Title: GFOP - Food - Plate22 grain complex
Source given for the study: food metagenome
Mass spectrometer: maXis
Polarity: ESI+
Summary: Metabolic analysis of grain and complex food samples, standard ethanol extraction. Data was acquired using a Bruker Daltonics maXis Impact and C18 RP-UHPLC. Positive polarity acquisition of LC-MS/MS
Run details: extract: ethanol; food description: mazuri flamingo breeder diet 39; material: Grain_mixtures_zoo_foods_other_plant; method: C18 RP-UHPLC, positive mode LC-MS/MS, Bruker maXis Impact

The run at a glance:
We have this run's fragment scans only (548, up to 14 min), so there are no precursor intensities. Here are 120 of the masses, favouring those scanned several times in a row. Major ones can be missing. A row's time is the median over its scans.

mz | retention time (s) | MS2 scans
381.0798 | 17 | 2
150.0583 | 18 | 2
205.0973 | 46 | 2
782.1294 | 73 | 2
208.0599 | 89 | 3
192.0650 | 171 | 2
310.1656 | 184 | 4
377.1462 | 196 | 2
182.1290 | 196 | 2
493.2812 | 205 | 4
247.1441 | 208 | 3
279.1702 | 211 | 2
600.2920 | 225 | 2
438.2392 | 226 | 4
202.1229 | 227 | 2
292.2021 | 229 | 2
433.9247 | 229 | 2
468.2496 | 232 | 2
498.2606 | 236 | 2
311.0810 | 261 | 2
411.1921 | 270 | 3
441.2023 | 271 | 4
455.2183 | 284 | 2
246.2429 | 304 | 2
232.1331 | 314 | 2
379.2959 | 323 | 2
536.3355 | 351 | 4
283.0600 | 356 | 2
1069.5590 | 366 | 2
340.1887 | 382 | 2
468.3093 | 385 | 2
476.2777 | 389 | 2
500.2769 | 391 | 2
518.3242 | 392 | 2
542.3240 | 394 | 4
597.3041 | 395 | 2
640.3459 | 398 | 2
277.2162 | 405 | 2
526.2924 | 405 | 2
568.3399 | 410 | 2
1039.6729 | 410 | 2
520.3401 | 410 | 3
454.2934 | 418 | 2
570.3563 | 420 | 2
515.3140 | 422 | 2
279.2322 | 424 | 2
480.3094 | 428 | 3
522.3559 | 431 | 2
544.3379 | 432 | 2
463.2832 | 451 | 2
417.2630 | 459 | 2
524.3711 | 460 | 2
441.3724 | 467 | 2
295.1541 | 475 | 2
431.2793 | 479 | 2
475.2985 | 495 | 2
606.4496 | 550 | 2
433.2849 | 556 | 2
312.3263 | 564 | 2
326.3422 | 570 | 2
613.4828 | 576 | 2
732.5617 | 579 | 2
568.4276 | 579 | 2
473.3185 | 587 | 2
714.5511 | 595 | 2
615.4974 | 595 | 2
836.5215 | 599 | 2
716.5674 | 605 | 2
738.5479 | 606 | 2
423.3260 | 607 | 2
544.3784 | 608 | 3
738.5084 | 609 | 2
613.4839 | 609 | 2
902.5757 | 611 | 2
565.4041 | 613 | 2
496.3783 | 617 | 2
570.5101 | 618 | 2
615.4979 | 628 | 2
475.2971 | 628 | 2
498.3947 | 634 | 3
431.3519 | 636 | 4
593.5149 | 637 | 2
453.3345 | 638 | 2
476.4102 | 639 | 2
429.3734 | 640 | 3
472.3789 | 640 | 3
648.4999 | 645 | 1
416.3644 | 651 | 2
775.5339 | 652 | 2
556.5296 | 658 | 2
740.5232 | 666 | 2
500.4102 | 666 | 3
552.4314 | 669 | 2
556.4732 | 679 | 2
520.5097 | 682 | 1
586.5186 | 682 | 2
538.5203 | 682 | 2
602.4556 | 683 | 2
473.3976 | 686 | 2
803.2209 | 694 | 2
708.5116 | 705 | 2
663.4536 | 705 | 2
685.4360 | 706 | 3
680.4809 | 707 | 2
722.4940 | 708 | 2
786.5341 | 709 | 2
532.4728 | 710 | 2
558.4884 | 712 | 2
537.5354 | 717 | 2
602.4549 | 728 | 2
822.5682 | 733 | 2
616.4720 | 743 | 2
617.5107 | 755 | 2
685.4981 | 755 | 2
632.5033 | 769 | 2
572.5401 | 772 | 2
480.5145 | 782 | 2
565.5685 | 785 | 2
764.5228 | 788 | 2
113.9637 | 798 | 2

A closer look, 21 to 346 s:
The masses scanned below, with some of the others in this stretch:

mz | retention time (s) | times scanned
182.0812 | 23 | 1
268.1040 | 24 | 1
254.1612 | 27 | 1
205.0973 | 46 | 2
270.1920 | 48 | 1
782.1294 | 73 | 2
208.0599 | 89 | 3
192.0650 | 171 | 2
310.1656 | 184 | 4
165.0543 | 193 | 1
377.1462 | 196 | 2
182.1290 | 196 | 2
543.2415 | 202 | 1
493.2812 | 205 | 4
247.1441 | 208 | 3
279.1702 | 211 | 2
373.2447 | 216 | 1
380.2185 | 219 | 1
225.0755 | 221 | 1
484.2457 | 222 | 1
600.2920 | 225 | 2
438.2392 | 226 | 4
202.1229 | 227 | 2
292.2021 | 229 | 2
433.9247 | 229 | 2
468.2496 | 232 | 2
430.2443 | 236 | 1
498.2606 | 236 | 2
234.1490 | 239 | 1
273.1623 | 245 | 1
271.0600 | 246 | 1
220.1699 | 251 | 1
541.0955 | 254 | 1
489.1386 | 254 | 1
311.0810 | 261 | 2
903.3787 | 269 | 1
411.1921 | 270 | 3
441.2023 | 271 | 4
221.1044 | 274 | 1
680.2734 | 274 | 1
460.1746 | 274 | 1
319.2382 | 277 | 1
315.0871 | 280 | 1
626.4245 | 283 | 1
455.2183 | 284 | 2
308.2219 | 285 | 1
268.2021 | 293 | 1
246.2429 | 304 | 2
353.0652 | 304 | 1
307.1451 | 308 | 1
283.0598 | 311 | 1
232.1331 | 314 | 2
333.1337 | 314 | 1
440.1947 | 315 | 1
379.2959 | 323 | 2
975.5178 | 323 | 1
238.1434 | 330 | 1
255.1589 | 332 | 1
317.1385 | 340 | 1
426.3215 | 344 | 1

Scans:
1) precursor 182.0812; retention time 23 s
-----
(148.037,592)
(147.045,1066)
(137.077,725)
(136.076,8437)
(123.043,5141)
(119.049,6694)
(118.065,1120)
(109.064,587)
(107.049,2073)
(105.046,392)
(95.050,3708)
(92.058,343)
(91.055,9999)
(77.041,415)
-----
Putatively Tyrosine (C9H11NO3, [M+H]+): NC(Cc1ccc(O)cc1)C(=O)O Could also be 3-Hydroxyphenylalanine (NC(Cc1cccc(O)c1)C(=O)O).
Annotated peaks:
  147.045 C9H7O2+ (loss of H2O + NH3)
  136.076 C8H10NO+ (loss of CH2O2)
  123.043 C7H7O2+ (loss of C2H5NO)
  119.049 C8H7O+ (loss of CH5NO2)
  118.065 C8H8N+ (loss of CH2O2 + H2O)
  107.049 C7H7O+ (loss of C2H5NO2)
  95.050 C6H7O+ (loss of C3H5NO2)
  91.055 C7H7+ (loss of C2H5NO3)

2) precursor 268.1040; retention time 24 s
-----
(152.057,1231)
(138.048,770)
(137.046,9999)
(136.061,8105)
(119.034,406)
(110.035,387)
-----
Tentatively Adenosine, Nc1ncnc2c1ncn2C1OC(CO)C(O)C1O (C10H13N5O4, [M+H]+). (p = 0.65). Class: Purine nucleosides.
Annotated peaks:
  152.057 C5H6N5O+
  137.046 C5H5N4O+
  136.061 C5H6N5+
Chance of each structure for C10H13N5O4 [M+H]+:
  Adenosine, Nc1ncnc2c1ncn2C1OC(CO)C(O)C1O: 65%
  2'-Deoxyguanosine, N=c1nc(O)c2ncn(C3CC(O)C(CO)O3)c2[nH]1: 3%
  something else: 32%

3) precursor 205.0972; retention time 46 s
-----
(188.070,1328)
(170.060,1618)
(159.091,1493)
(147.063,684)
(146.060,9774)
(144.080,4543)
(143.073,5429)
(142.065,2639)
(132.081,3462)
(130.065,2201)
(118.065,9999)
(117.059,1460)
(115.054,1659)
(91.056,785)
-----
Tryptophan, C11H12N2O2, [M+H]+, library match (level 2). SMILES NC(Cc1c[nH]c2ccccc12)C(=O)O.
Annotated peaks:
  188.070 C11H10NO2+ (loss of NH3)
  170.060 C11H8NO+ (loss of H2O + NH3)
  159.091 C10H11N2+ tryptophan immonium
  146.060 C9H8NO+ (loss of C2H5NO)
  144.080 C10H10N+ (loss of CH3NO2)
  143.073 C10H9N+•
  142.065 C10H8N+ (loss of CH5NO2)
  132.081 C9H10N+ (piece *Cc1c[nH]c2ccccc12)
  130.065 C9H8N+ indolylmethyl (quinolinium)
  118.065 C8H8N+ (piece *c1c[nH]c2ccccc12)
  115.054 C9H7+ (loss of C2H6N2O2)

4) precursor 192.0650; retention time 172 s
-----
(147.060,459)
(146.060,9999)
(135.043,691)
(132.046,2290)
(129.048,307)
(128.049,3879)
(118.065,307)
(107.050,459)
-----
Likely (2-oxo-2,3-dihydro-1H-indol-3-yl)acetic acid, O=C(O)CC1C(O)=Nc2ccccc21 (C10H9NO3, [M+H]+). (p = 0.88). Class: Indoles and derivatives.
Annotated peaks:
  146.060 C9H8NO+ (loss of CH2O2)
  128.049 C9H6N+ (loss of CH2O2 + H2O)
Chance of each structure for C10H9NO3 [M+H]+:
  (2-oxo-2,3-dihydro-1H-indol-3-yl)acetic acid, O=C(O)CC1C(O)=Nc2ccccc21: 88%
  something else: 12%

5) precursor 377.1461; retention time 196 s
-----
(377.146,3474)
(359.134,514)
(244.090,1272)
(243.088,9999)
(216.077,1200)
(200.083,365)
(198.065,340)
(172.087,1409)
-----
C17H20N4O6, seen as [M+H]+. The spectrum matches Riboflavin, Cc1cc2nc3c(=O)[nH]c(=O)nc-3n(CC(O)C(O)C(O)CO)c2cc1C (MSI level 2). A positional isomer or stereoisomer could give the same spectrum.
Annotated peaks:
  377.146 precursor
  359.134 C17H19N4O5+ (loss of H2O)
  243.088 C12H11N4O2+ (piece *n1c2nc(=O)[nH]c(=O)c-2nc2cc(C)c(C)cc21)
  198.065 C11H8N3O+
  172.087 C10H10N3+

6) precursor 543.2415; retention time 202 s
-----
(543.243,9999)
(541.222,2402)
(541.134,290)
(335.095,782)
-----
Ion formula probably C24H40NaO12+. A better scan would help confirm this.

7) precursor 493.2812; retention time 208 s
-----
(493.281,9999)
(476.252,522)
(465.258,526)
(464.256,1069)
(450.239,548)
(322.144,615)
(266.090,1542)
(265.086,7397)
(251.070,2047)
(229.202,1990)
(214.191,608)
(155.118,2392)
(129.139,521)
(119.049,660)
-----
[M+H]+ of C28H36N4O4; a weak lead is O=C1C2c3cc(ccc3OC2c2ccc(O)cc2)C2CC(O)=NCCCN1CCCCNCCCN2 or something close to it. (p = 0.51).
Annotated peaks:
  493.281 precursor
  476.252 C28H34N3O4+ (loss of NH3)
  464.256 C27H34N3O4+ (loss of CH3N)
  450.239 C26H32N3O4+ (loss of C2H5N)
  322.144 C20H20NO3+
  265.086 C17H13O3+
  251.070 C16H11O3+
  229.202 C11H25N4O+
  214.191 C11H24N3O+
  155.118 C8H15N2O+
  129.139 C7H17N2+
  119.049 C8H7O+
Chance of each structure for C28H36N4O4 [M+H]+:
  O=C1C2c3cc(ccc3OC2c2ccc(O)cc2)C2CC(O)=NCCCN1CCCCNCCCN2: 35%
  O=C1CC2NCCCNCCCCN(CCCN1)C(=O)C=Cc1ccc(O)c(c1)Oc1ccc2cc1: 12%
  O=C1CC2NCCCNCCCCN(CCCN1)C(=O)C1c3c(cccc32)OC1c1ccc(O)cc1: 11%
  O=C1CC2NCCCCNCCCN(CCCN1)C(=O)C1c3cc2ccc3OC1c1ccc(O)cc1: 6%
  something else: 36%

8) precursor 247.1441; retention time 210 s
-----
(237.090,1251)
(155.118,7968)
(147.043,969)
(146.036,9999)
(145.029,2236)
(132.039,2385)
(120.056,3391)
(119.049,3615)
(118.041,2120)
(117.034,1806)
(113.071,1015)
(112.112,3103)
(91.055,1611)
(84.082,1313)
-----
Candidate ion formulas, none certain: C14H19N2O2+, score 0.59. Assuming C14H19N2O2+: assigned ions: 155.118 C8H15N2O+, 145.029 C9H5O2+, 119.049 C8H7O+, 117.034 C8H5O+, 113.071 C5H9N2O+, 112.112 C7H14N+, 91.055 C7H7+, 84.082 C5H10N+. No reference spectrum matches.

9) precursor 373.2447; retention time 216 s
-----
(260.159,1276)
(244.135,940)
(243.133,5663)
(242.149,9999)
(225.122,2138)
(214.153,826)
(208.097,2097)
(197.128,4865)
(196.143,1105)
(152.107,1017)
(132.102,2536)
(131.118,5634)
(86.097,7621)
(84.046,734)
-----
[M+H]+ of C17H32N4O5; a weak lead is Gln-Leu-Ile, CCC(C)C(NC(=O)C(CC(C)C)NC(=O)C(N)CCC(N)=O)C(=O)O or something close to it. (p = 0.51).
Annotated peaks:
  260.159 C11H22N3O4+
  243.133 C11H19N2O4+
  242.149 C11H20N3O3+
  225.122 C11H17N2O3+
  197.128 C10H17N2O2+
  196.143 C10H18N3O+
  152.107 C9H14NO+
  132.102 C6H14NO2+
  131.118 C6H15N2O+
  86.097 C5H12N+

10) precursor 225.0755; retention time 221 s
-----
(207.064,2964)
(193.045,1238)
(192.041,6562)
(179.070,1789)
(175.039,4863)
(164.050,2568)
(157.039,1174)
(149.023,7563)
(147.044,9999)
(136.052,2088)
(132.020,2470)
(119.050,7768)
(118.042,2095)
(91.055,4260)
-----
Tentatively Sinapic acid, COc1cc(C=CC(=O)O)cc(OC)c1O (C11H12O5, [M+H]+). (p = 0.56).
Annotated peaks:
  207.064 C11H11O4+ (loss of H2O)
  179.070 C10H11O3+ (loss of CH2O2)
  175.039 C10H7O3+
  149.023 C8H5O3+ (loss of C3H8O2)
  147.044 C9H7O2+ (loss of C2H6O3)
  136.052 C8H8O2+•
  119.050 C8H7O+
  91.055 C7H7+
Chance of each structure for C11H12O5 [M+H]+:
  Sinapic acid, COc1cc(C=CC(=O)O)cc(OC)c1O: 56%
  3-(3-hydroxy-4,5-dimethoxyphenyl)prop-2-enoic acid, COc1cc(C=CC(=O)O)cc(O)c1OC: 8%
  something else: 36%

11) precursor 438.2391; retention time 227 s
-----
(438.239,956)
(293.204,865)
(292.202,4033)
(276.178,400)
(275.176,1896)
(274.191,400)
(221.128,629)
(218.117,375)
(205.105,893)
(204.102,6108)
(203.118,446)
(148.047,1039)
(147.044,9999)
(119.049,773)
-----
Neutral formula C25H31N3O4 ([M+H]+); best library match Dicoumaroyl Spermidine, SMILES O=C(C=Cc1ccc(O)cc1)NCCCCNCCCNC(=O)C=Cc1ccc(O)cc1. Isomers are not excluded.
Annotated peaks:
  438.239 precursor
  292.202 C16H26N3O2+
  275.176 C16H23N2O2+
  274.191 C16H24N3O+
  221.128 C12H17N2O2+ (piece *NCCCNC(=O)C=Cc1ccc(O)cc1)
  204.102 C12H14NO2+ (piece *CCCNC(=O)C=Cc1ccc(O)cc1)
  203.118 C12H15N2O+
  147.044 C9H7O2+ coumaroyl acylium
  119.049 C8H7O+ (piece *C=Cc1ccc(O)cc1)

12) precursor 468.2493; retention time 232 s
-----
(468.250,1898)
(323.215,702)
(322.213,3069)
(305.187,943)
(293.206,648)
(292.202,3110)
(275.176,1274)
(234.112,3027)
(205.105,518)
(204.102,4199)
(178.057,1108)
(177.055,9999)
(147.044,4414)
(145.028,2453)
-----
[M+H]+ of C26H33N3O5; a weak lead is COc1cc(C=CC(=O)NCCCCN(CCCN)C(=O)C=Cc2ccc(O)cc2)ccc1O or something close to it. (p = 0.53).
Annotated peaks:
  468.250 precursor
  322.213 C17H28N3O3+
  305.187 C17H25N2O3+
  292.202 C16H26N3O2+
  275.176 C16H23N2O2+
  234.112 C13H16NO3+
  204.102 C12H14NO2+
  177.055 C10H9O3+
  147.044 C9H7O2+
  145.028 C9H5O2+
Chance of each structure for C26H33N3O5 [M+H]+:
  COc1cc(C=CC(=O)NCCCCN(CCCN)C(=O)C=Cc2ccc(O)cc2)ccc1O: 12%
  COc1cc(C=CC(=O)NCCCCNCCCNC(=O)C=Cc2ccc(O)cc2)ccc1O: 11%
  COc1cc(C=CC(=O)N(CCCCN)CCCNC(=O)C=Cc2ccc(O)cc2)ccc1O: 10%
  COc1cc(C=CC(=O)NCCCNCCCCNC(=O)C=Cc2ccc(O)cc2)ccc1O: 5%
  something else: 62%

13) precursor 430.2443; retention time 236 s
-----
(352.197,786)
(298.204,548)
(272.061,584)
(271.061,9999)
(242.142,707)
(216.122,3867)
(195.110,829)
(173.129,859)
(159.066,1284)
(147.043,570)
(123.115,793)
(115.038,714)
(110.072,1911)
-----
The ion is C21H36NO8+. A better scan would help confirm this. Some main peaks are unassigned, so the spectrum may be mixed.

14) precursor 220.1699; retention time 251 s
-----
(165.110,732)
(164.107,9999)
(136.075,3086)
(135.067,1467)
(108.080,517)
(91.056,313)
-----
Tentatively 6-Ethoxy-2,3,4-trimethyl-1,2,3,4-tetrahydroquinoline, CCOc1ccc2c(c1)C(C)CC(C)(C)N2 (C14H21NO, [M+H]+). (p = 0.57).
Annotated peaks:
  164.107 C10H14NO+ (loss of C4H8)
  136.075 C8H10NO+ (loss of C6H12)
  135.067 C8H9NO+•
  108.080 C7H10N+
Chance of each structure for C14H21NO [M+H]+:
  6-Ethoxy-2,3,4-trimethyl-1,2,3,4-tetrahydroquinoline, CCOc1ccc2c(c1)C(C)CC(C)(C)N2: 57%
  8-ethoxy-2,2,4-trimethyl-3,4-dihydro-1H-quinoline, CCOc1cccc2c1NC(C)(C)CC2C: 22%
  7-ethoxy-2,2,4-trimethyl-3,4-dihydro-1H-quinoline, CCOc1ccc2c(c1)NC(C)(C)CC2C: 5%
  7-ethoxy-1,1,3-trimethyl-2,3-dihydroinden-4-amine, CCOc1ccc(N)c2c1C(C)(C)CC2C: 4%
  something else: 12%

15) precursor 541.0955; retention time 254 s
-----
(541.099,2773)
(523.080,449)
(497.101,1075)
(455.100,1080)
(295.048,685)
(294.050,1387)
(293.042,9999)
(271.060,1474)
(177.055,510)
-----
Likely Malonylgenistin, O=C(O)CC(=O)OCC1OC(Oc2cc(O)c3c(=O)c(-c4ccc(O)cc4)coc3c2)C(O)C(O)C1O or a close isomer (C24H22O13, [M+Na]+). (p = 0.75).
Annotated peaks:
  541.099 precursor
  294.050 C15H11NaO5+•
  293.042 C15H10NaO5+
  271.060 C15H11O5+
  177.055 C10H9O3+
Chance of each structure for C24H22O13 [M+Na]+:
  Malonylgenistin, O=C(O)CC(=O)OCC1OC(Oc2cc(O)c3c(=O)c(-c4ccc(O)cc4)coc3c2)C(O)C(O)C1O: 23%
  O=C(O)CC(=O)OCC1OC(Oc2cc(O)c3c(=O)cc(-c4ccc(O)cc4)oc3c2)C(O)C(O)C1O: 16%
  something else: 61%

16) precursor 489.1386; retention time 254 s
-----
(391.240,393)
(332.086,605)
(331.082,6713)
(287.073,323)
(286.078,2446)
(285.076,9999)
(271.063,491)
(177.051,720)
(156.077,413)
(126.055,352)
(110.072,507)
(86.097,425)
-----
Candidate ion formulas, none certain: C23H22N4NaO7+, score 0.08. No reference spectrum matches.

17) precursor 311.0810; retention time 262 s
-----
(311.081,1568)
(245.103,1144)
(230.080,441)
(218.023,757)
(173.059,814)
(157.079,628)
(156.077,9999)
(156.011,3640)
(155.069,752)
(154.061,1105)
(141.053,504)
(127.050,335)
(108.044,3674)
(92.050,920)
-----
Likely Sulfadimethoxine, COc1cc(NS(=O)(=O)c2ccc(N)cc2)nc(OC)n1 (C12H14N4O4S, [M+H]+). (p = 0.79).
Annotated peaks:
  311.081 precursor
  245.103 C12H13N4O2+ (loss of H2O2S)
  218.023 C6H8N3O4S+ (piece *S(=O)(=O)Nc1cc(OC)nc(OC)n1)
  156.077 C6H10N3O2+ (piece *Nc1cc(OC)nc(OC)n1)
  156.011 C6H6NO2S+ (piece *S(=O)(=O)c1ccc(N)cc1)
  154.061 C6H8N3O2+ (piece *Nc1cc(OC)nc(OC)n1)
  108.044 C6H6NO+
  92.050 C6H6N+ (piece *c1ccc(N)cc1)
Chance of each structure for C12H14N4O4S [M+H]+:
  Sulfadimethoxine, COc1cc(NS(=O)(=O)c2ccc(N)cc2)nc(OC)n1: 79%
  sulphamoprine, COc1cc(OC)nc(NS(=O)(=O)c2ccc(N)cc2)n1: 9%
  Sulfadoxine, COc1ncnc(NS(=O)(=O)c2ccc(N)cc2)c1OC: 5%
  something else: 7%

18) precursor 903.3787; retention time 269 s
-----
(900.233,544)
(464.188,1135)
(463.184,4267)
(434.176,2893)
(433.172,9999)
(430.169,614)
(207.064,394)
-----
Likely Diferuloyl putrescine, COc1cc(C=CC(=O)NCCCCNC(=O)C=Cc2ccc(O)c(OC)c2)ccc1O (C24H28N2O6, [2M+Na]+). (p = 0.88) Class: Cinnamic acids and derivatives. Another ion of the same compound would help confirm this.

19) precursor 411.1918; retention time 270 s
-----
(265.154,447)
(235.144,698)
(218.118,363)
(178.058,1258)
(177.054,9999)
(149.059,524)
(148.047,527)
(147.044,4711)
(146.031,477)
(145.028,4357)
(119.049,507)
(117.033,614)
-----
Likely COc1cc(C=CC(=O)NCCCCNC(=O)C=Cc2ccc(O)cc2)ccc1O (C23H26N2O5, [M+H]+). (p = 0.72).
Annotated peaks:
  265.154 C14H21N2O3+
  235.144 C13H19N2O2+ (piece *NCCCCNC(=O)C=Cc1ccc(O)cc1)
  177.054 C10H9O3+ feruloyl acylium
  149.059 C9H9O2+
  147.044 C9H7O2+ coumaroyl acylium
  145.028 C9H5O2+
  119.049 C8H7O+ (piece *C=Cc1ccc(O)cc1)
  117.033 C8H5O+
Chance of each structure for C23H26N2O5 [M+H]+:
  COc1cc(C=CC(=O)NCCCCNC(=O)C=Cc2ccc(O)cc2)ccc1O: 72%
  Coumaroyl feruloylputrescine, COc1cc(C=CC(=O)N(CCCCN)C(=O)C=Cc2ccc(O)cc2)ccc1O: 4%
  something else: 24%

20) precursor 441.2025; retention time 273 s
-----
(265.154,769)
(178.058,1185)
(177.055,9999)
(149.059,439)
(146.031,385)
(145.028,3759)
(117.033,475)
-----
Elutes with scan 18, and together they fit one molecule, C24H28N2O6, as [2M+Na]+ there and [M+H]+ here. Putatively Diferuloyl putrescine (C24H28N2O6, [M+H]+): COc1cc(C=CC(=O)NCCCCNC(=O)C=Cc2ccc(O)c(OC)c2)ccc1O.
Annotated peaks:
  265.154 C14H21N2O3+ (piece *NCCCCNC(=O)C=Cc1ccc(O)c(OC)c1)
  177.055 C10H9O3+ feruloyl acylium
  149.059 C9H9O2+ (piece *C=Cc1ccc(O)c(OC)c1)
  145.028 C9H5O2+
  117.033 C8H5O+

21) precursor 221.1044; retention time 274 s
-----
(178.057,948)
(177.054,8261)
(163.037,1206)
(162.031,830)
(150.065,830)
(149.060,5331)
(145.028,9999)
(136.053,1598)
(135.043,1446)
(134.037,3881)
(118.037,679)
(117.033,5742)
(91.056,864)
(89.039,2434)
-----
Probably not a sample metabolite as such: calcium adduct ion, CaC6H19N3O3+. (p = 0.62)

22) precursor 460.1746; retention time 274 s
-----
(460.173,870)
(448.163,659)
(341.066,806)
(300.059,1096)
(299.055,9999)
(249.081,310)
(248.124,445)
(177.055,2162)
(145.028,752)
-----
Candidate ion formulas, none certain: C19H30N3O8S+, score 0.30. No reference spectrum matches.

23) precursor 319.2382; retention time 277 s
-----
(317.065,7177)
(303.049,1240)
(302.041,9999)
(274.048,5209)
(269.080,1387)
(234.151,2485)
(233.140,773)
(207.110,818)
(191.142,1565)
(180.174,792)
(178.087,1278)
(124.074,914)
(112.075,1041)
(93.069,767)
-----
Ion formula probably C19H31N2O2+. Some main peaks are unassigned, so the spectrum may be mixed.

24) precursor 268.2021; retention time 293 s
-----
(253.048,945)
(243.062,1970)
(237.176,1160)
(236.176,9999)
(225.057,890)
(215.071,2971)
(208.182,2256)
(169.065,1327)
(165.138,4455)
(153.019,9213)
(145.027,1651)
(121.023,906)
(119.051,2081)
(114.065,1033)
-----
Losses from the precursor: CH4O to 236.176, C2H4O2 to 208.182. By mass alone: 165.138 C10H17N2+. Formula: undetermined. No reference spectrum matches.

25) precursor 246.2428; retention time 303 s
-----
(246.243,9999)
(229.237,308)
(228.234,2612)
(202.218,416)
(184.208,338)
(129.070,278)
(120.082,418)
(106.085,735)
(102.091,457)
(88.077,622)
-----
The ion is C14H32NO2+. A better scan would help confirm this.

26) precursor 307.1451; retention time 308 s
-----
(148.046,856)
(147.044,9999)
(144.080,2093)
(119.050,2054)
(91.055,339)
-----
Tentatively O=C(C=Cc1ccc(O)cc1)NCCc1c[nH]c2ccccc12 (C19H18N2O2, [M+H]+). (p = 0.57). Class: Indoles and derivatives.
Annotated peaks:
  147.044 C9H7O2+
  144.080 C10H10N+
  119.050 C8H7O+
Chance of each structure for C19H18N2O2 [M+H]+:
  O=C(C=Cc1ccc(O)cc1)NCCc1c[nH]c2ccccc12: 57%
  O=C(C=Cc1ccc(O)cc1)NCCc1cc2ccccc2[nH]1: 3%
  something else: 40%

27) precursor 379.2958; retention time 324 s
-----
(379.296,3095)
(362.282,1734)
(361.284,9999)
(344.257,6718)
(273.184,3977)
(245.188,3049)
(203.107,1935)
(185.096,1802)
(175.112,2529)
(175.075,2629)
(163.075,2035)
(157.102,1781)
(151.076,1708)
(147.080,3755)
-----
Ion C22H39N2O3+, likely [M+H]+ of C22H38N2O3; structure open. (p = 0.77).
Annotated peaks:
  379.296 precursor
  361.284 C22H37N2O2+ (loss of H2O)
  344.257 C22H34NO2+ (loss of H2O + NH3)
  203.107 C13H15O2+
  185.096 C13H13O+
  175.112 C12H15O+
  175.075 C11H11O2+
  163.075 C10H11O2+
  157.102 C12H13+
  151.076 C9H11O2+
  147.080 C10H11O+

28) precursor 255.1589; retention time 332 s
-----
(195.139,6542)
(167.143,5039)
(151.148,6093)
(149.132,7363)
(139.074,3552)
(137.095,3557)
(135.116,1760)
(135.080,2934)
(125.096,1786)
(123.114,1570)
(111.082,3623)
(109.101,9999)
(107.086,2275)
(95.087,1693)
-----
Ion C14H23O4+, likely [M+H]+ of C14H22O4; structure open. (p = 0.89).
Annotated peaks:
  195.139 C12H19O2+ (loss of C2H4O2)
  167.143 C11H19O+ (loss of C3H4O3)
  151.148 C11H19+
  149.132 C11H17+
  137.095 C9H13O+
  135.116 C10H15+
  135.080 C9H11O+
  125.096 C8H13O+
  109.101 C8H13+
  107.086 C8H11+

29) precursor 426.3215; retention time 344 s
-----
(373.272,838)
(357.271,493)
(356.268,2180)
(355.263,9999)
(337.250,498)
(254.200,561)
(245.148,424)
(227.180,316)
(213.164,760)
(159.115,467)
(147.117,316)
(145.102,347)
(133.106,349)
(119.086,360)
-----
Ion formula probably C24H44NO5+. A better scan would help confirm this. (p = 0.89).
Annotated peaks:
  373.272 C24H37O3+ (loss of 2 H2O + NH3)
  355.263 C24H35O2+
  213.164 C16H21+

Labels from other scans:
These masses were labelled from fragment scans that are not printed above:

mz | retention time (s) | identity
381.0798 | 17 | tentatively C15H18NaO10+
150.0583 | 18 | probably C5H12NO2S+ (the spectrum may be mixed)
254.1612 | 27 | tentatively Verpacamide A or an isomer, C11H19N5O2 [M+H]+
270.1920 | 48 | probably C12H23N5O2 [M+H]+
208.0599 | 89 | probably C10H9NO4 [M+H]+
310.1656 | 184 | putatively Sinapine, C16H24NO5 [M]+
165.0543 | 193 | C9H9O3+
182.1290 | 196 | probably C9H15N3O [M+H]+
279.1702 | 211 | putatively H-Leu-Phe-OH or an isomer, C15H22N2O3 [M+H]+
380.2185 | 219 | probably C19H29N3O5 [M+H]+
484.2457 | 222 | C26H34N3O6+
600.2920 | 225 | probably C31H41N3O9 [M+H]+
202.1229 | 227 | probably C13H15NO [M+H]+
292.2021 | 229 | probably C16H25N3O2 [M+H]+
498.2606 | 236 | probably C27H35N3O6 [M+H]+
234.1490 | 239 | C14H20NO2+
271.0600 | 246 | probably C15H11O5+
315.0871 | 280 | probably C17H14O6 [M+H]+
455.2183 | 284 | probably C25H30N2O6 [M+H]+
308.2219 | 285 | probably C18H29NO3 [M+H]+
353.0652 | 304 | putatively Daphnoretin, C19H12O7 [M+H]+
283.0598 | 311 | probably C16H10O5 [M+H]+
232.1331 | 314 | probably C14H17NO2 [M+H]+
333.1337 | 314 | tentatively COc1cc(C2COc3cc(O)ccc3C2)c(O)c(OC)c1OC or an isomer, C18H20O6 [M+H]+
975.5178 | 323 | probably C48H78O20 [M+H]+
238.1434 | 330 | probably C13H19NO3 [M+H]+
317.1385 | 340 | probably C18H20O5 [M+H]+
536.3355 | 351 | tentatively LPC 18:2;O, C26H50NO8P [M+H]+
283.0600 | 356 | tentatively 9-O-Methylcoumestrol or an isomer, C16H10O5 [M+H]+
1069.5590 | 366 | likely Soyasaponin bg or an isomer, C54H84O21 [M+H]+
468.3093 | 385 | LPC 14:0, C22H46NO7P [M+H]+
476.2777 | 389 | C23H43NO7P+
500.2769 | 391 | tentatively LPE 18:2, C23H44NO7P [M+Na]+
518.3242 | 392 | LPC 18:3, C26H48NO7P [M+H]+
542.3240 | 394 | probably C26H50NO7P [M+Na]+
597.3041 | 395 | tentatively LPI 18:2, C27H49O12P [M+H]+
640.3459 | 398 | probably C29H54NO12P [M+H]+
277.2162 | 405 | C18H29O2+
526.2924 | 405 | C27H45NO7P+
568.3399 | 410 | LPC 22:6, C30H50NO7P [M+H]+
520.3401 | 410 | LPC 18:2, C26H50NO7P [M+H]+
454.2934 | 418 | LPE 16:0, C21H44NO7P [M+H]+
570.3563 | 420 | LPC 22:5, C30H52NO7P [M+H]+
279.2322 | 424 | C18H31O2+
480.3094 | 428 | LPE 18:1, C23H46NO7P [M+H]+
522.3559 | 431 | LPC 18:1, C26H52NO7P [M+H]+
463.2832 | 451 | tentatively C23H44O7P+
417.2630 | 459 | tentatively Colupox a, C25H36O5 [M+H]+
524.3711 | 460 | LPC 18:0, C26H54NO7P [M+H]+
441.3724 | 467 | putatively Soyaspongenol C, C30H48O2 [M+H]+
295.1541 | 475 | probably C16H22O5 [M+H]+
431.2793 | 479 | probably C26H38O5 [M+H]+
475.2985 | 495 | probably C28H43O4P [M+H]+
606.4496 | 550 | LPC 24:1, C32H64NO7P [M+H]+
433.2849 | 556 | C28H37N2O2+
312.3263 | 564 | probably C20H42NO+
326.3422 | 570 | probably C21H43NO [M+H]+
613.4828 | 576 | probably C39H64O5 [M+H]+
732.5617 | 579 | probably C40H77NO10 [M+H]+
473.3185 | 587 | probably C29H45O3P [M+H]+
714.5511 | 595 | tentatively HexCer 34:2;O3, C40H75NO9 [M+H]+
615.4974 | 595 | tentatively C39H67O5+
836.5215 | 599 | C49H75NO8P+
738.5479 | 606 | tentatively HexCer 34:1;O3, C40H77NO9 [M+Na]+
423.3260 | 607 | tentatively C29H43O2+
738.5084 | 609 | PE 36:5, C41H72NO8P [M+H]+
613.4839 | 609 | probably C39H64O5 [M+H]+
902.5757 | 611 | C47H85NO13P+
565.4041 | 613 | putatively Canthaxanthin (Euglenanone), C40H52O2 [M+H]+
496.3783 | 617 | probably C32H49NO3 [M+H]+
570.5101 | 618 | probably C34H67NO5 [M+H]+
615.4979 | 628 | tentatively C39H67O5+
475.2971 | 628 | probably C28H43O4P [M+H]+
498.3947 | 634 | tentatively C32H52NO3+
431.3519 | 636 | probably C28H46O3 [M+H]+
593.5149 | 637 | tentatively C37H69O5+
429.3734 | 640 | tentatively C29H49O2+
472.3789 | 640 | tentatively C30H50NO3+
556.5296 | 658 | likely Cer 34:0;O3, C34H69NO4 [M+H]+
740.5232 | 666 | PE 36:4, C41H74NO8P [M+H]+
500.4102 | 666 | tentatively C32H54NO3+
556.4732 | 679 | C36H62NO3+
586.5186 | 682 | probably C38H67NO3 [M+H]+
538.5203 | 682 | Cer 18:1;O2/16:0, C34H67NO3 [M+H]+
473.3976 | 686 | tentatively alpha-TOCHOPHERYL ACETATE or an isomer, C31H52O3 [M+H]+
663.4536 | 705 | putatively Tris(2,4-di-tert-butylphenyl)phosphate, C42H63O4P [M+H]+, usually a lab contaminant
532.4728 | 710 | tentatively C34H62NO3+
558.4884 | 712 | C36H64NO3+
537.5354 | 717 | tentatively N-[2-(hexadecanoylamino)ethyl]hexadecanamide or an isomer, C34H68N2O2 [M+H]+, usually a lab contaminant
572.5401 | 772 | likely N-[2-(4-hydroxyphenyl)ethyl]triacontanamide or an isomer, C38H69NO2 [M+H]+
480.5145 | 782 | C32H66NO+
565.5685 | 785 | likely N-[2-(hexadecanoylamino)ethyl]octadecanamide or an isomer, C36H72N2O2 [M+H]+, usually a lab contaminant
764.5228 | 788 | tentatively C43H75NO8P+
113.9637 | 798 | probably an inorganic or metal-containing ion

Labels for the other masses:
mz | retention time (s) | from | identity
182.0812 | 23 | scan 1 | putatively Tyrosine or an isomer, C9H11NO3 [M+H]+
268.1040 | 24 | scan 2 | tentatively Adenosine, C10H13N5O4 [M+H]+
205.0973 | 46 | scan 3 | putatively Tryptophan, C11H12N2O2 [M+H]+
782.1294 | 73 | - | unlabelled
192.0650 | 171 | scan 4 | likely (2-oxo-2,3-dihydro-1H-indol-3-yl)acetic acid, C10H9NO3 [M+H]+
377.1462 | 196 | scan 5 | putatively Riboflavin, C17H20N4O6 [M+H]+
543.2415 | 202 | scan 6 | tentatively C24H40NaO12+
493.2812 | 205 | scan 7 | tentatively O=C1C2c3cc(ccc3OC2c2ccc(O)cc2)C2CC(O)=NCCCN1CCCCNCCCN2 or an isomer, C28H36N4O4 [M+H]+
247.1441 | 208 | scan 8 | unlabelled
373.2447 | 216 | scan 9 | tentatively Gln-Leu-Ile or an isomer, C17H32N4O5 [M+H]+
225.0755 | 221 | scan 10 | tentatively Sinapic acid, C11H12O5 [M+H]+
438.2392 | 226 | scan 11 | putatively Dicoumaroyl Spermidine, C25H31N3O4 [M+H]+
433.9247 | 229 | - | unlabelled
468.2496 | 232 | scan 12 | tentatively COc1cc(C=CC(=O)NCCCCN(CCCN)C(=O)C=Cc2ccc(O)cc2)ccc1O or an isomer, C26H33N3O5 [M+H]+
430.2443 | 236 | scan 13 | probably C21H36NO8+ (the spectrum may be mixed)
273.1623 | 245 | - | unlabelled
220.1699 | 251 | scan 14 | tentatively 6-Ethoxy-2,3,4-trimethyl-1,2,3,4-tetrahydroquinoline, C14H21NO [M+H]+, usually a lab contaminant
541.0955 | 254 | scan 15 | likely Malonylgenistin or an isomer, C24H22O13 [M+Na]+
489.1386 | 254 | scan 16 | unlabelled
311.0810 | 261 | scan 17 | likely Sulfadimethoxine, C12H14N4O4S [M+H]+, often an added standard
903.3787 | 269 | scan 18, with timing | probably [2M+Na]+ of the molecule that gives 441.2023 (putatively Diferuloyl putrescine)
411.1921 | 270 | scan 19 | likely COc1cc(C=CC(=O)NCCCCNC(=O)C=Cc2ccc(O)cc2)ccc1O, C23H26N2O5 [M+H]+
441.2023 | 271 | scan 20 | putatively Diferuloyl putrescine, C24H28N2O6 [M+H]+
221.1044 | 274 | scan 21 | probably a calcium adduct ion
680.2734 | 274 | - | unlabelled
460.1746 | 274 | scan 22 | unlabelled
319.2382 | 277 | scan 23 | tentatively C19H31N2O2+ (the spectrum may be mixed)
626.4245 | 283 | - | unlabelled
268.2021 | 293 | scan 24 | unlabelled
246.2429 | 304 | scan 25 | probably C14H32NO2+
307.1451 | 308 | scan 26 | tentatively O=C(C=Cc1ccc(O)cc1)NCCc1c[nH]c2ccccc12, C19H18N2O2 [M+H]+
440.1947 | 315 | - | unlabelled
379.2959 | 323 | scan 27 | probably C22H38N2O3 [M+H]+
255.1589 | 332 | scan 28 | probably C14H22O4 [M+H]+
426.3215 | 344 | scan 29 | tentatively C24H44NO5+
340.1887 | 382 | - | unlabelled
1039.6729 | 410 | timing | probably [2M+H]+ of the molecule that gives 520.3401 (LPC 18:2)
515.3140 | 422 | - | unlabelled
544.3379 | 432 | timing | probably [M+Na]+ of the molecule that gives 522.3559 (LPC 18:1)
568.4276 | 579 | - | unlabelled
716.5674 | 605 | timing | probably [M+H]+ of the molecule that gives 738.5479 (tentatively HexCer 34:1;O3)
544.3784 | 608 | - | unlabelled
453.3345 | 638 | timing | probably [M+Na]+ of the molecule that gives 431.3519 (C28H46O3)
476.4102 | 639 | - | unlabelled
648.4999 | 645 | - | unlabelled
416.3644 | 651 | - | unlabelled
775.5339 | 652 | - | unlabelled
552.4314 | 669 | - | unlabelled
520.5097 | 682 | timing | probably [M+H-H2O]+ of the molecule that gives 538.5203 (Cer 18:1;O2/16:0)
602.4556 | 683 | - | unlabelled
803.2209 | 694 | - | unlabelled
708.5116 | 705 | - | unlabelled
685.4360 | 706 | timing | probably [M+Na]+ of the molecule that gives 663.4536 (putatively Tris(2,4-di-tert-butylphenyl)phosphate), usually a lab contaminant
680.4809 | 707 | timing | probably [M+NH4]+ of the molecule that gives 663.4536 (putatively Tris(2,4-di-tert-butylphenyl)phosphate), usually a lab contaminant
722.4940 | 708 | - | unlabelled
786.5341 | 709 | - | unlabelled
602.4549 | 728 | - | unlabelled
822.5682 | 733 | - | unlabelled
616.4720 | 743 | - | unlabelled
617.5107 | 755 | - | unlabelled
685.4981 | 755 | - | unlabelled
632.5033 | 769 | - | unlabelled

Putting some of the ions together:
- At 271 s, 2 masses probably come from one molecule, putatively Diferuloyl putrescine (C24H28N2O6): 441.2023 [M+H]+ and 903.3787 [2M+Na]+.
- At 410 s, 2 masses probably come from one molecule, LPC 18:2 (C26H50NO7P): 520.3401 [M+H]+ and 1039.6729 [2M+H]+.
- At 431 s, 2 masses probably come from one molecule, LPC 18:1 (C26H52NO7P): 522.3559 [M+H]+ and 544.3379 [M+Na]+.
- At 606 s, 2 masses probably come from one molecule, tentatively HexCer 34:1;O3 (C40H77NO9): 738.5479 [M+Na]+ and 716.5674 [M+H]+.
- At 636 s, 2 masses probably come from one molecule, C28H46O3: 431.3519 [M+H]+ and 453.3345 [M+Na]+.
- At 682 s, 2 masses probably come from one molecule, Cer 18:1;O2/16:0 (C34H67NO3): 538.5203 [M+H]+ and 520.5097 [M+H-H2O]+.
- At 705 s, 3 masses probably come from one molecule, putatively Tris(2,4-di-tert-butylphenyl)phosphate (C42H63O4P), usually a lab contaminant: 663.4536 [M+H]+, 685.4360 [M+Na]+ and 680.4809 [M+NH4]+.